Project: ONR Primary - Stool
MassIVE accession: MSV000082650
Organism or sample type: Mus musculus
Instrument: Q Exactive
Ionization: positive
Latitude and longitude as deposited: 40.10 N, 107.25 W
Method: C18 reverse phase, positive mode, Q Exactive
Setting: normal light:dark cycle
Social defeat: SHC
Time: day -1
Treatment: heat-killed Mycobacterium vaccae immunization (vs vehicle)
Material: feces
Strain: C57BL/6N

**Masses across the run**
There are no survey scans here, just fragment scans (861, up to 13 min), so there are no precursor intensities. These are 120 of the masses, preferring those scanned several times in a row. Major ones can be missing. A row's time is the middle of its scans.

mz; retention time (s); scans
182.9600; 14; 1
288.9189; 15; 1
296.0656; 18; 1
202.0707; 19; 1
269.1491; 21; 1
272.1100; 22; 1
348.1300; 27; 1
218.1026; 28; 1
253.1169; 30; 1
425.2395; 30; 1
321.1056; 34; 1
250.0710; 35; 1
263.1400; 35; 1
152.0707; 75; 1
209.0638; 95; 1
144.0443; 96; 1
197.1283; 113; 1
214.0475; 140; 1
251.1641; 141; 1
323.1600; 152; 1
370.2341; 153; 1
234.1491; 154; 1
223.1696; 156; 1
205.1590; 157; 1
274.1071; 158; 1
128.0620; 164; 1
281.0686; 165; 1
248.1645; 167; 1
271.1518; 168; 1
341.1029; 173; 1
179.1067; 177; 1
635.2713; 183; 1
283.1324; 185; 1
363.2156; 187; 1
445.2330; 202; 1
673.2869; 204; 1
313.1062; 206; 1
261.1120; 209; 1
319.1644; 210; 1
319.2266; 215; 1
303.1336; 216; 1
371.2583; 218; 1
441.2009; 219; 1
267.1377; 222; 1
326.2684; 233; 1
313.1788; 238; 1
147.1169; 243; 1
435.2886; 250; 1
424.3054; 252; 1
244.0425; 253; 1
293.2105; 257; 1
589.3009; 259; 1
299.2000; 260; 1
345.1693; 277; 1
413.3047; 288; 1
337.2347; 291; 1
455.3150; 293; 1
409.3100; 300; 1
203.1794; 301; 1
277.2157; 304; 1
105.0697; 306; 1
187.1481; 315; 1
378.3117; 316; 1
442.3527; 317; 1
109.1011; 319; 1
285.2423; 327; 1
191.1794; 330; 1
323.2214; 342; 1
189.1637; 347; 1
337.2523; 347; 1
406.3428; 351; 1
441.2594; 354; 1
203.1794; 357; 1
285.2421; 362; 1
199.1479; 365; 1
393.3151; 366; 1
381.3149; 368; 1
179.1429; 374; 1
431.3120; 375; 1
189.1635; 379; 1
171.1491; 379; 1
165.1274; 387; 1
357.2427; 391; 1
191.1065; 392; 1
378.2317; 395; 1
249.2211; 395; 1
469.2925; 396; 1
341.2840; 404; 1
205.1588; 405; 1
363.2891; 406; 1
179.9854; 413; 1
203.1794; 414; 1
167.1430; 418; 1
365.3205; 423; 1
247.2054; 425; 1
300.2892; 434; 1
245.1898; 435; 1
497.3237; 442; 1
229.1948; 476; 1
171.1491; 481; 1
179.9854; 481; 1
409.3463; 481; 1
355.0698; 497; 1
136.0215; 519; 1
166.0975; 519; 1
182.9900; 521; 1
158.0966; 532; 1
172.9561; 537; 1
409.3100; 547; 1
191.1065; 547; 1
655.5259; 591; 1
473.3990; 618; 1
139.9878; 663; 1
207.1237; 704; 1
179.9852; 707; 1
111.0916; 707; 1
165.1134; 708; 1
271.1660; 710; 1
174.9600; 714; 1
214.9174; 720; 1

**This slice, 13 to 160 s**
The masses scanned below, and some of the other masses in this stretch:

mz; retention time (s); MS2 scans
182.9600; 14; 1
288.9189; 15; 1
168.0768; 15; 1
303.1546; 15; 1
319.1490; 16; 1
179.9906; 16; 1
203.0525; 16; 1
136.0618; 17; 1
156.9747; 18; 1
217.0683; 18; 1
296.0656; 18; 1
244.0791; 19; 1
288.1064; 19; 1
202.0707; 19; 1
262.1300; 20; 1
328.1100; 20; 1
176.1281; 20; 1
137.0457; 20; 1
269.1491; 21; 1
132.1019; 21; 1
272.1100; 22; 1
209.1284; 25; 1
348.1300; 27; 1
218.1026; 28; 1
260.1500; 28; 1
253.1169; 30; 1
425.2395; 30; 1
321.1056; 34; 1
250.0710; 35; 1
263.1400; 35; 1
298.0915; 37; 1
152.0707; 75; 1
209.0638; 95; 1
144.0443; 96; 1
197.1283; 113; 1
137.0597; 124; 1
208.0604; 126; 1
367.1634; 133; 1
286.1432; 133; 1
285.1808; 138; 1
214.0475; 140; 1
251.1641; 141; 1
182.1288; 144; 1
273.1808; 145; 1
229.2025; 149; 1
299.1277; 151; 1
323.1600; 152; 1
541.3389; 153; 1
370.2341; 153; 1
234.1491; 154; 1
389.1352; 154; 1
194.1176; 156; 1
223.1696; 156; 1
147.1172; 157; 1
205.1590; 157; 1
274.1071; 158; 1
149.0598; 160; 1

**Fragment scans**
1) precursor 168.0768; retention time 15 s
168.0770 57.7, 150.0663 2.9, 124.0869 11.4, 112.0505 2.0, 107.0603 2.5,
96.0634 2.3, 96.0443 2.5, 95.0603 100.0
Likely Spinacine, O=C(O)C1Cc2[nH]cnc2CN1 (C7H9N3O2, [M+H]+). Estimated probability 0.85. Likely class: Carboxylic acids and derivatives.
Annotated peaks: m/z 168.0770 C7H10N3O2+ (precursor) | m/z 124.0869 C6H10N3+ (loss of CO2) | m/z 95.0603 C5H7N2+ (loss of C2H3NO2)
Chance of each structure for C7H9N3O2 [M+H]+: Spinacine, O=C(O)C1Cc2[nH]cnc2CN1 0.85 | not listed 0.15

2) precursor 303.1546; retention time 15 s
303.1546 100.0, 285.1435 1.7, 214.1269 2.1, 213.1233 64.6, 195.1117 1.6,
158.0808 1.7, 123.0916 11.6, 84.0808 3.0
Ion formula probably C13H23N2O6+. This scan alone may not settle the call. Estimated probability 0.71.
Annotated peaks: m/z 303.1546 C13H23N2O6+ (precursor) | m/z 213.1233 C10H17N2O3+ (loss of C3H6O3) | m/z 123.0916 C7H11N2+ | m/z 84.0808 C5H10N+

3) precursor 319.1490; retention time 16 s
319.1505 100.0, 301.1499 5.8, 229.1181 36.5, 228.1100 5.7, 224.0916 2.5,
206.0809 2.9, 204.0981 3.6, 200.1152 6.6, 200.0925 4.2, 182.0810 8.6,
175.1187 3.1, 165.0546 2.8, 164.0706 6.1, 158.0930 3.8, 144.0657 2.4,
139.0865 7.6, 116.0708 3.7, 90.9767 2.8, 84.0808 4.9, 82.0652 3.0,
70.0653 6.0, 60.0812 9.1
Ranked ion formulas (unconfirmed): C13H23N2O7+ 0.16. Losses from the precursor: C6H12O6 to 139.0865, C8H13NO5 to 116.0708. Fragments with one fitting formula: 144.0657 C6H10NO3+, 139.0865 C7H11N2O+, 116.0708 C5H10NO2+, 84.0808 C5H10N+, 82.0652 C5H8N+, 70.0653 C4H8N+, 60.0812 C3H10N+.

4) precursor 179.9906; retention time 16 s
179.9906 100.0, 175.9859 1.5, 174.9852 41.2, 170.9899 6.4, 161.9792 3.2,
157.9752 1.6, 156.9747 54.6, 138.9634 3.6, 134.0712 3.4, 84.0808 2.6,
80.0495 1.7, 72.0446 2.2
Likely inorganic or metal-containing ion. Estimated probability 0.80.

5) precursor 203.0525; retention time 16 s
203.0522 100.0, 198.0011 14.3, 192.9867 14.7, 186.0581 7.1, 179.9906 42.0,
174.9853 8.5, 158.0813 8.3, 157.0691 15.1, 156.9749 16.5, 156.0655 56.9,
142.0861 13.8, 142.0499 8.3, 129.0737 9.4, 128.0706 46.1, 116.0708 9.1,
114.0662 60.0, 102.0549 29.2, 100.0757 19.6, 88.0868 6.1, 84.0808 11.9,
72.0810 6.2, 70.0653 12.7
No confident match or formula.

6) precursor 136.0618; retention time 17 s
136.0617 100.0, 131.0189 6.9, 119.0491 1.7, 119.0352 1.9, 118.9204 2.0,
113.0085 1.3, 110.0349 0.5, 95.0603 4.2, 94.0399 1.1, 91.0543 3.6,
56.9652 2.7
The ion is C5H6N5+.

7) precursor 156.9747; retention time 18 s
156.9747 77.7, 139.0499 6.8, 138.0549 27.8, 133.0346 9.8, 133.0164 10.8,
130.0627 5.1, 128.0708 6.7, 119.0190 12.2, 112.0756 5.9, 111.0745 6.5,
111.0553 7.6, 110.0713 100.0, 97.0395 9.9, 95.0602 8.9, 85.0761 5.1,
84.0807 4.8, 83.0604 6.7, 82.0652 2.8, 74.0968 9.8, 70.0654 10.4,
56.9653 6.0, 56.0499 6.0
Unknown.

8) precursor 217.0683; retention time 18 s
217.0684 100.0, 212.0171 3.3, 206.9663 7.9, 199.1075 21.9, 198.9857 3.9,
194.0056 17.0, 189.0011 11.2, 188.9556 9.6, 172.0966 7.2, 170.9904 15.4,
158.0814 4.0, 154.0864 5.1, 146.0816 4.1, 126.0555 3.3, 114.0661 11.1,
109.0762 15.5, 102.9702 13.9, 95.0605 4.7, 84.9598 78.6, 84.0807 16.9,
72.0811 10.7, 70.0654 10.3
Fragments with one fitting formula: 114.0661 C4H8N3O+, 109.0762 C6H9N2+, 95.0605 C5H7N2+, 70.0654 C4H8N+.

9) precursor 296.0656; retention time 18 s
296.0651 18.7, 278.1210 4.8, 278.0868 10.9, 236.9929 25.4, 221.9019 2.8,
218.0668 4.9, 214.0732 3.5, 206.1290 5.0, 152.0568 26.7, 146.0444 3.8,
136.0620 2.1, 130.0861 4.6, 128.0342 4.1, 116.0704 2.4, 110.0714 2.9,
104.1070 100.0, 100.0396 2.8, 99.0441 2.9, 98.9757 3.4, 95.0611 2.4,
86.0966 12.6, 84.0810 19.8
Likely Glycero-3-phosphocholine, C[N+](C)(C)CCOP(=O)([O-])OCC(O)CO (C8H20NO6P, [M+K]+). Estimated probability 0.88. Likely class: Glycerophospholipids. This scan alone may not settle the call.
Annotated peaks: m/z 296.0651 C8H20KNO6P+ (precursor) | m/z 236.9929 C5H11KO6P+ (loss of C3H9N) | m/z 130.0861 C6H12NO2+ | m/z 128.0342 C5H6NO3+ | m/z 104.1070 C5H14NO+ choline | m/z 86.0966 C5H12N+ | m/z 84.0810 C5H10N+
Chance of each structure for C8H20NO6P [M+K]+: Glycero-3-phosphocholine, C[N+](C)(C)CCOP(=O)([O-])OCC(O)CO 0.88 | not listed 0.12

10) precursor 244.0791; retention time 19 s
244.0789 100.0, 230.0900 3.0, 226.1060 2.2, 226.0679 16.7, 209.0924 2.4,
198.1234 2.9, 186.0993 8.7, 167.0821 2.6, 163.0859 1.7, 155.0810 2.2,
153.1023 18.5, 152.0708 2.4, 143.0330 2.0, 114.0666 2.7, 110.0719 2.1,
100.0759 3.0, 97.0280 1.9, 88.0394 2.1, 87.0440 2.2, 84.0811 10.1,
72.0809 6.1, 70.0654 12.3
Likely formula C8H15NO6 ([M+Na]+, ion C8H15NNaO6+). Estimated probability 0.95. Likely class: Organooxygen compounds.
Annotated peaks: m/z 244.0789 C8H15NNaO6+ (precursor) | m/z 226.0679 C8H13NNaO5+ (loss of H2O) | m/z 152.0708 C8H10NO2+ | m/z 143.0330 C6H7O4+ | m/z 100.0759 C5H10NO+ | m/z 97.0280 C5H5O2+ | m/z 88.0394 C3H6NO2+ | m/z 87.0440 C4H7O2+ | m/z 84.0811 C5H10N+ | m/z 72.0809 C4H10N+ | m/z 70.0654 C4H8N+
Chance of each structure for C8H15NO6 [M+Na]+: N-acetylglucosamine, CC(=O)NC1C(O)OC(CO)C(O)C1O 0.18 | N-Acetyl-D-Mannosamine, CC(=O)NC(C=O)C(O)C(O)C(O)CO 0.04 | not listed 0.78

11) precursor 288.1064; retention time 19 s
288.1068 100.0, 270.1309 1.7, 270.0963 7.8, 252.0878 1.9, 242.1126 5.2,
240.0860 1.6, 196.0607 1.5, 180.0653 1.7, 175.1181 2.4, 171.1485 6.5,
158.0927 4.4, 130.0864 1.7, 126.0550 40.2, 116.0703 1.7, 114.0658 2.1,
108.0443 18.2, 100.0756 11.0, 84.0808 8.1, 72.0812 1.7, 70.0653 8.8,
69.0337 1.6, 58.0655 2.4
Ranked ion formulas (unconfirmed): C12H18NO7+ 0.79; C10H19NNaO7+ 0.18. Top candidate: [M+H]+ of C12H17NO7. Assuming C12H18NO7+: fragment formulas: 270.0963 C12H16NO6+, 252.0878 C12H14NO5+, 240.0860 C11H14NO5+, 180.0653 C9H10NO3+, 130.0864 C6H12NO2+, 126.0550 C6H8NO2+, 116.0703 C5H10NO2+, 108.0443 C6H6NO+, 100.0756 C5H10NO+, 84.0808 C5H10N+, 72.0812 C4H10N+, 70.0653 C4H8N+, 58.0655 C3H8N+. Losses from the precursor: H2O to 270.0963, C6H10O5 to 126.0550, C6H12O6 to 108.0443.

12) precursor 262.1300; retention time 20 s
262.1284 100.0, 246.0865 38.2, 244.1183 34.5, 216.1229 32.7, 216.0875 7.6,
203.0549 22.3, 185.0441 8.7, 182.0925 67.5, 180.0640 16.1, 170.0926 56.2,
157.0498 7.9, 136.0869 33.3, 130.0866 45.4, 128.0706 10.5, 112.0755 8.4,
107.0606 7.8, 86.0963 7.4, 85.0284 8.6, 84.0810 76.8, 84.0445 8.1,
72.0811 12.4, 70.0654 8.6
Ranked ion formulas (unconfirmed): C12H16N5O2+ 0.89. Top candidate: [M+H]+ of C12H15N5O2. Assuming C12H16N5O2+: assigned product ions: 216.0875 C10H10N5O+, 182.0925 C8H12N3O2+, 170.0926 C7H12N3O2+, 136.0869 C7H10N3+, 130.0866 C6H12NO2+, 128.0706 C6H10NO2+, 112.0755 C6H10NO+, 107.0606 C6H7N2+, 86.0963 C5H12N+, 85.0284 C4H5O2+, 84.0810 C5H10N+, 84.0445 C4H6NO+, 72.0811 C4H10N+, 70.0654 C4H8N+.

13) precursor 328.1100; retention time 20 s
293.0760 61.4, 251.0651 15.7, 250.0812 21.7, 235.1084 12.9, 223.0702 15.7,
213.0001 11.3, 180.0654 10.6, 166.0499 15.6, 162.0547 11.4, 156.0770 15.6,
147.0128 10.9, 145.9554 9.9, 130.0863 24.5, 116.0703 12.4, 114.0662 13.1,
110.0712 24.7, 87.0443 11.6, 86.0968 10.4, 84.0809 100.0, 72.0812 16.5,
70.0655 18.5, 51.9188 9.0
Fragments with one fitting formula: 156.0770 C6H10N3O2+, 130.0863 C6H12NO2+, 116.0703 C5H10NO2+, 114.0662 C4H8N3O+, 110.0712 C5H8N3+, 87.0443 C4H7O2+, 86.0968 C5H12N+, 84.0809 C5H10N+, 72.0812 C4H10N+, 70.0655 C4H8N+.

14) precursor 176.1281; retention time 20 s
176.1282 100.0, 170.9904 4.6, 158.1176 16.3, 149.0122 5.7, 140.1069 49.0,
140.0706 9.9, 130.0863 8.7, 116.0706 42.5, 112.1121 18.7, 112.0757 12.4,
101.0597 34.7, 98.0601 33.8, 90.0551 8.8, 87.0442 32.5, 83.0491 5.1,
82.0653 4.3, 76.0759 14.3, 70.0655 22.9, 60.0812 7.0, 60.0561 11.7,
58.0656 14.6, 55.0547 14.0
[M+H]+ of C8H17NO3; best candidate, uncertain: 5-(2-hydroxypropylamino)pentanoic acid, CC(O)CNCCCCC(=O)O. Estimated probability 0.60.
Annotated peaks: m/z 176.1282 C8H18NO3+ (precursor) | m/z 158.1176 C8H16NO2+ (loss of H2O) | m/z 140.1069 C8H14NO+ (loss of 2 H2O) | m/z 130.0863 C6H12NO2+ (loss of C2H6O) | m/z 116.0706 C5H10NO2+ (loss of C3H8O) | m/z 112.1121 C7H14N+ (loss of CH2O2 + H2O) | m/z 112.0757 C6H10NO+ | m/z 101.0597 C5H9O2+ (loss of C3H9NO) | m/z 98.0601 C5H8NO+ | m/z 90.0551 C3H8NO2+ (loss of C5H10O) | m/z 87.0442 C4H7O2+ (loss of C4H11NO) | m/z 83.0491 C5H7O+ | m/z 82.0653 C5H8N+ | m/z 76.0759 C3H10NO+ | m/z 70.0655 C4H8N+ | m/z 60.0812 C3H10N+ | m/z 58.0656 C3H8N+ | m/z 55.0547 C4H7+
Chance of each structure for C8H17NO3 [M+H]+: 5-(2-hydroxypropylamino)pentanoic acid, CC(O)CNCCCCC(=O)O 0.60 | 5-(3-hydroxypropylamino)pentanoic acid, O=C(O)CCCCNCCCO 0.09 | not listed 0.31

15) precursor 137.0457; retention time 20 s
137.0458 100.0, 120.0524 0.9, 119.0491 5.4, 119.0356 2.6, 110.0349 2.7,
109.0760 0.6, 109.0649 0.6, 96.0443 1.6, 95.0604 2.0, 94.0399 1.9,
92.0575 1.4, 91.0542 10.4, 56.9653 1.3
The ion is C5H5N4O+.

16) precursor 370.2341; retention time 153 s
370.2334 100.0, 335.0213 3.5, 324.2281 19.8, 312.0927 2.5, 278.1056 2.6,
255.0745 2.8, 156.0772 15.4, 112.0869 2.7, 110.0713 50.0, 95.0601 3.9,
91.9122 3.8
Ion formula probably C18H32N3O5+. Estimated probability 0.84. Likely class: Carboxylic acids and derivatives.
Annotated peaks: m/z 370.2334 C18H32N3O5+ (precursor) | m/z 324.2281 C17H30N3O3+ (loss of CH2O2) | m/z 156.0772 C6H10N3O2+ | m/z 112.0869 C5H10N3+ | m/z 110.0713 C5H8N3+ | m/z 95.0601 C5H7N2+

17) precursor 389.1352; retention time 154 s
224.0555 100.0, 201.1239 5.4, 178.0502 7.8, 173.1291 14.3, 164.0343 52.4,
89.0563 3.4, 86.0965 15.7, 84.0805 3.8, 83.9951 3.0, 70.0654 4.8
Likely formula C19H20N2O7 ([M+H]+, ion C19H21N2O7+). Estimated probability 0.84. Likely class: Carboxylic acids and derivatives. This scan alone may not settle the call.
Annotated peaks: m/z 224.0555 C10H10NO5+ | m/z 178.0502 C9H8NO3+ | m/z 164.0343 C8H6NO3+ | m/z 86.0965 C5H12N+ | m/z 70.0654 C4H8N+

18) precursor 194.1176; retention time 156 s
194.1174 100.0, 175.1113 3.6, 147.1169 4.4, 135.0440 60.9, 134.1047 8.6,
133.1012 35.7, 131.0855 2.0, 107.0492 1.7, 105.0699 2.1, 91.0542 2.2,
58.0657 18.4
[M]+ of C11H16NO2; best candidate, uncertain: (4-carboxyphenyl)methyl-trimethylazanium, C[N+](C)(C)Cc1ccc(C(=O)O)cc1. Estimated probability 0.52.
Annotated peaks: m/z 194.1174 C11H16NO2+ (precursor) | m/z 135.0440 C8H7O2+ (loss of C3H9N) | m/z 133.1012 C10H13+ (loss of CH3NO2) | m/z 58.0657 C3H8N+
Chance of each structure for C11H16NO2 [M]+: (4-carboxyphenyl)methyl-trimethylazanium, C[N+](C)(C)Cc1ccc(C(=O)O)cc1 0.52 | (3-carboxyphenyl)methyl-trimethylazanium, C[N+](C)(C)Cc1cccc(C(=O)O)c1 0.06 | not listed 0.42

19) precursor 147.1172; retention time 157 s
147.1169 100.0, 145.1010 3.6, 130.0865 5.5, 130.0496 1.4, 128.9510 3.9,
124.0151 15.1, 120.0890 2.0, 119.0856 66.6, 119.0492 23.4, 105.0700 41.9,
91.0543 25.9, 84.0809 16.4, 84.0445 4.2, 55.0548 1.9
Losses from the precursor: C2H4 to 119.0856, C3H6 to 105.0700, C4H8 to 91.0543. Fragments with one fitting formula: 145.1010 C11H13+, 119.0856 C9H11+, 105.0700 C8H9+, 91.0543 C7H7+.

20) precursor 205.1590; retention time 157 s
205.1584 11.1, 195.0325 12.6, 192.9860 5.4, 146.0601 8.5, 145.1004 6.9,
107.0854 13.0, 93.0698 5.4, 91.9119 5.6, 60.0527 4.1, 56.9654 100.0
Ion formula probably C14H21O+. This scan alone may not settle the call. Some main peaks are unassigned, so the spectrum may be mixed.

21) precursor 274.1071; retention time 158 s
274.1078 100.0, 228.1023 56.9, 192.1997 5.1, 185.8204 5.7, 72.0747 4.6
Likely formula C15H15NO4 ([M+H]+, ion C15H16NO4+). Estimated probability 0.77.
Annotated peaks: m/z 274.1078 C15H16NO4+ (precursor) | m/z 228.1023 C14H14NO2+ (loss of CH2O2)

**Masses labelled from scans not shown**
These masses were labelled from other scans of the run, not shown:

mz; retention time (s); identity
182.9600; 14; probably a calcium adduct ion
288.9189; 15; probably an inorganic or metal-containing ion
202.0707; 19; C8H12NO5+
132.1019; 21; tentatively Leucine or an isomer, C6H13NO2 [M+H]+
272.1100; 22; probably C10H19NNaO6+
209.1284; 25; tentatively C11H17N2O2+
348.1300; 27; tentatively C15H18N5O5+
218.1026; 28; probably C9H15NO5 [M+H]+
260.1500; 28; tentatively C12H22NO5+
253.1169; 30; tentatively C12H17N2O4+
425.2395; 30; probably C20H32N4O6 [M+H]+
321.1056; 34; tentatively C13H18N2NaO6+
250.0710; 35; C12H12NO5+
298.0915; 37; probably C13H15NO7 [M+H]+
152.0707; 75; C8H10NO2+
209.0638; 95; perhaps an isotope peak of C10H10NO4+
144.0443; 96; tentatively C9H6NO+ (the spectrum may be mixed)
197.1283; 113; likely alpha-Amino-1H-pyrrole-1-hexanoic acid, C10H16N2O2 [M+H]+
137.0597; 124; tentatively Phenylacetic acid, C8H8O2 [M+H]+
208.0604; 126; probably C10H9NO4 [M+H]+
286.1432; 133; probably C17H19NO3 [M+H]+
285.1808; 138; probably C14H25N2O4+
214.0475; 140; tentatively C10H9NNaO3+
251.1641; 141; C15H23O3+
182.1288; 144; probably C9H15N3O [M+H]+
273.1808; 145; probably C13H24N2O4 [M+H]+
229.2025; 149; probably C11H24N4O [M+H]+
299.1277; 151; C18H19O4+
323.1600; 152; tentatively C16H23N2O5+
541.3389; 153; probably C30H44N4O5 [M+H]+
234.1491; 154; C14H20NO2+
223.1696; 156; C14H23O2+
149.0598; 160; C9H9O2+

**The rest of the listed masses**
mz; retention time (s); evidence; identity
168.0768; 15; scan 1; likely Spinacine, C7H9N3O2 [M+H]+
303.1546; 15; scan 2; tentatively C13H23N2O6+
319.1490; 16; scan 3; no label
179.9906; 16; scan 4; probably an inorganic or metal-containing ion
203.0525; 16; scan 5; no label
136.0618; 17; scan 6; probably C5H6N5+
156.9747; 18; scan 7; no label
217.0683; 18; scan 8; no label
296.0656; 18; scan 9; likely Glycero-3-phosphocholine, C8H20NO6P [M+K]+
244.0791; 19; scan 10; probably C8H15NO6 [M+Na]+
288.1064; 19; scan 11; no label
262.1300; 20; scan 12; no label
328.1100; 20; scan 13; no label
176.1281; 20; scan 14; tentatively 5-(2-hydroxypropylamino)pentanoic acid, C8H17NO3 [M+H]+
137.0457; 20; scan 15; probably C5H5N4O+
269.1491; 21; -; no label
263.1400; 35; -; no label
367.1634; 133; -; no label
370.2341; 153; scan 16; tentatively C18H32N3O5+
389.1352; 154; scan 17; probably C19H20N2O7 [M+H]+
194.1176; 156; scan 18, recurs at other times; tentatively (4-carboxyphenyl)methyl-trimethylazanium, C11H16NO2 [M]+, usually a lab contaminant (perhaps background, or a peak's tail)
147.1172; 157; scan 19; no label
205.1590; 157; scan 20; tentatively C14H21O+ (the spectrum may be mixed)
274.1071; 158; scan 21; probably C15H15NO4 [M+H]+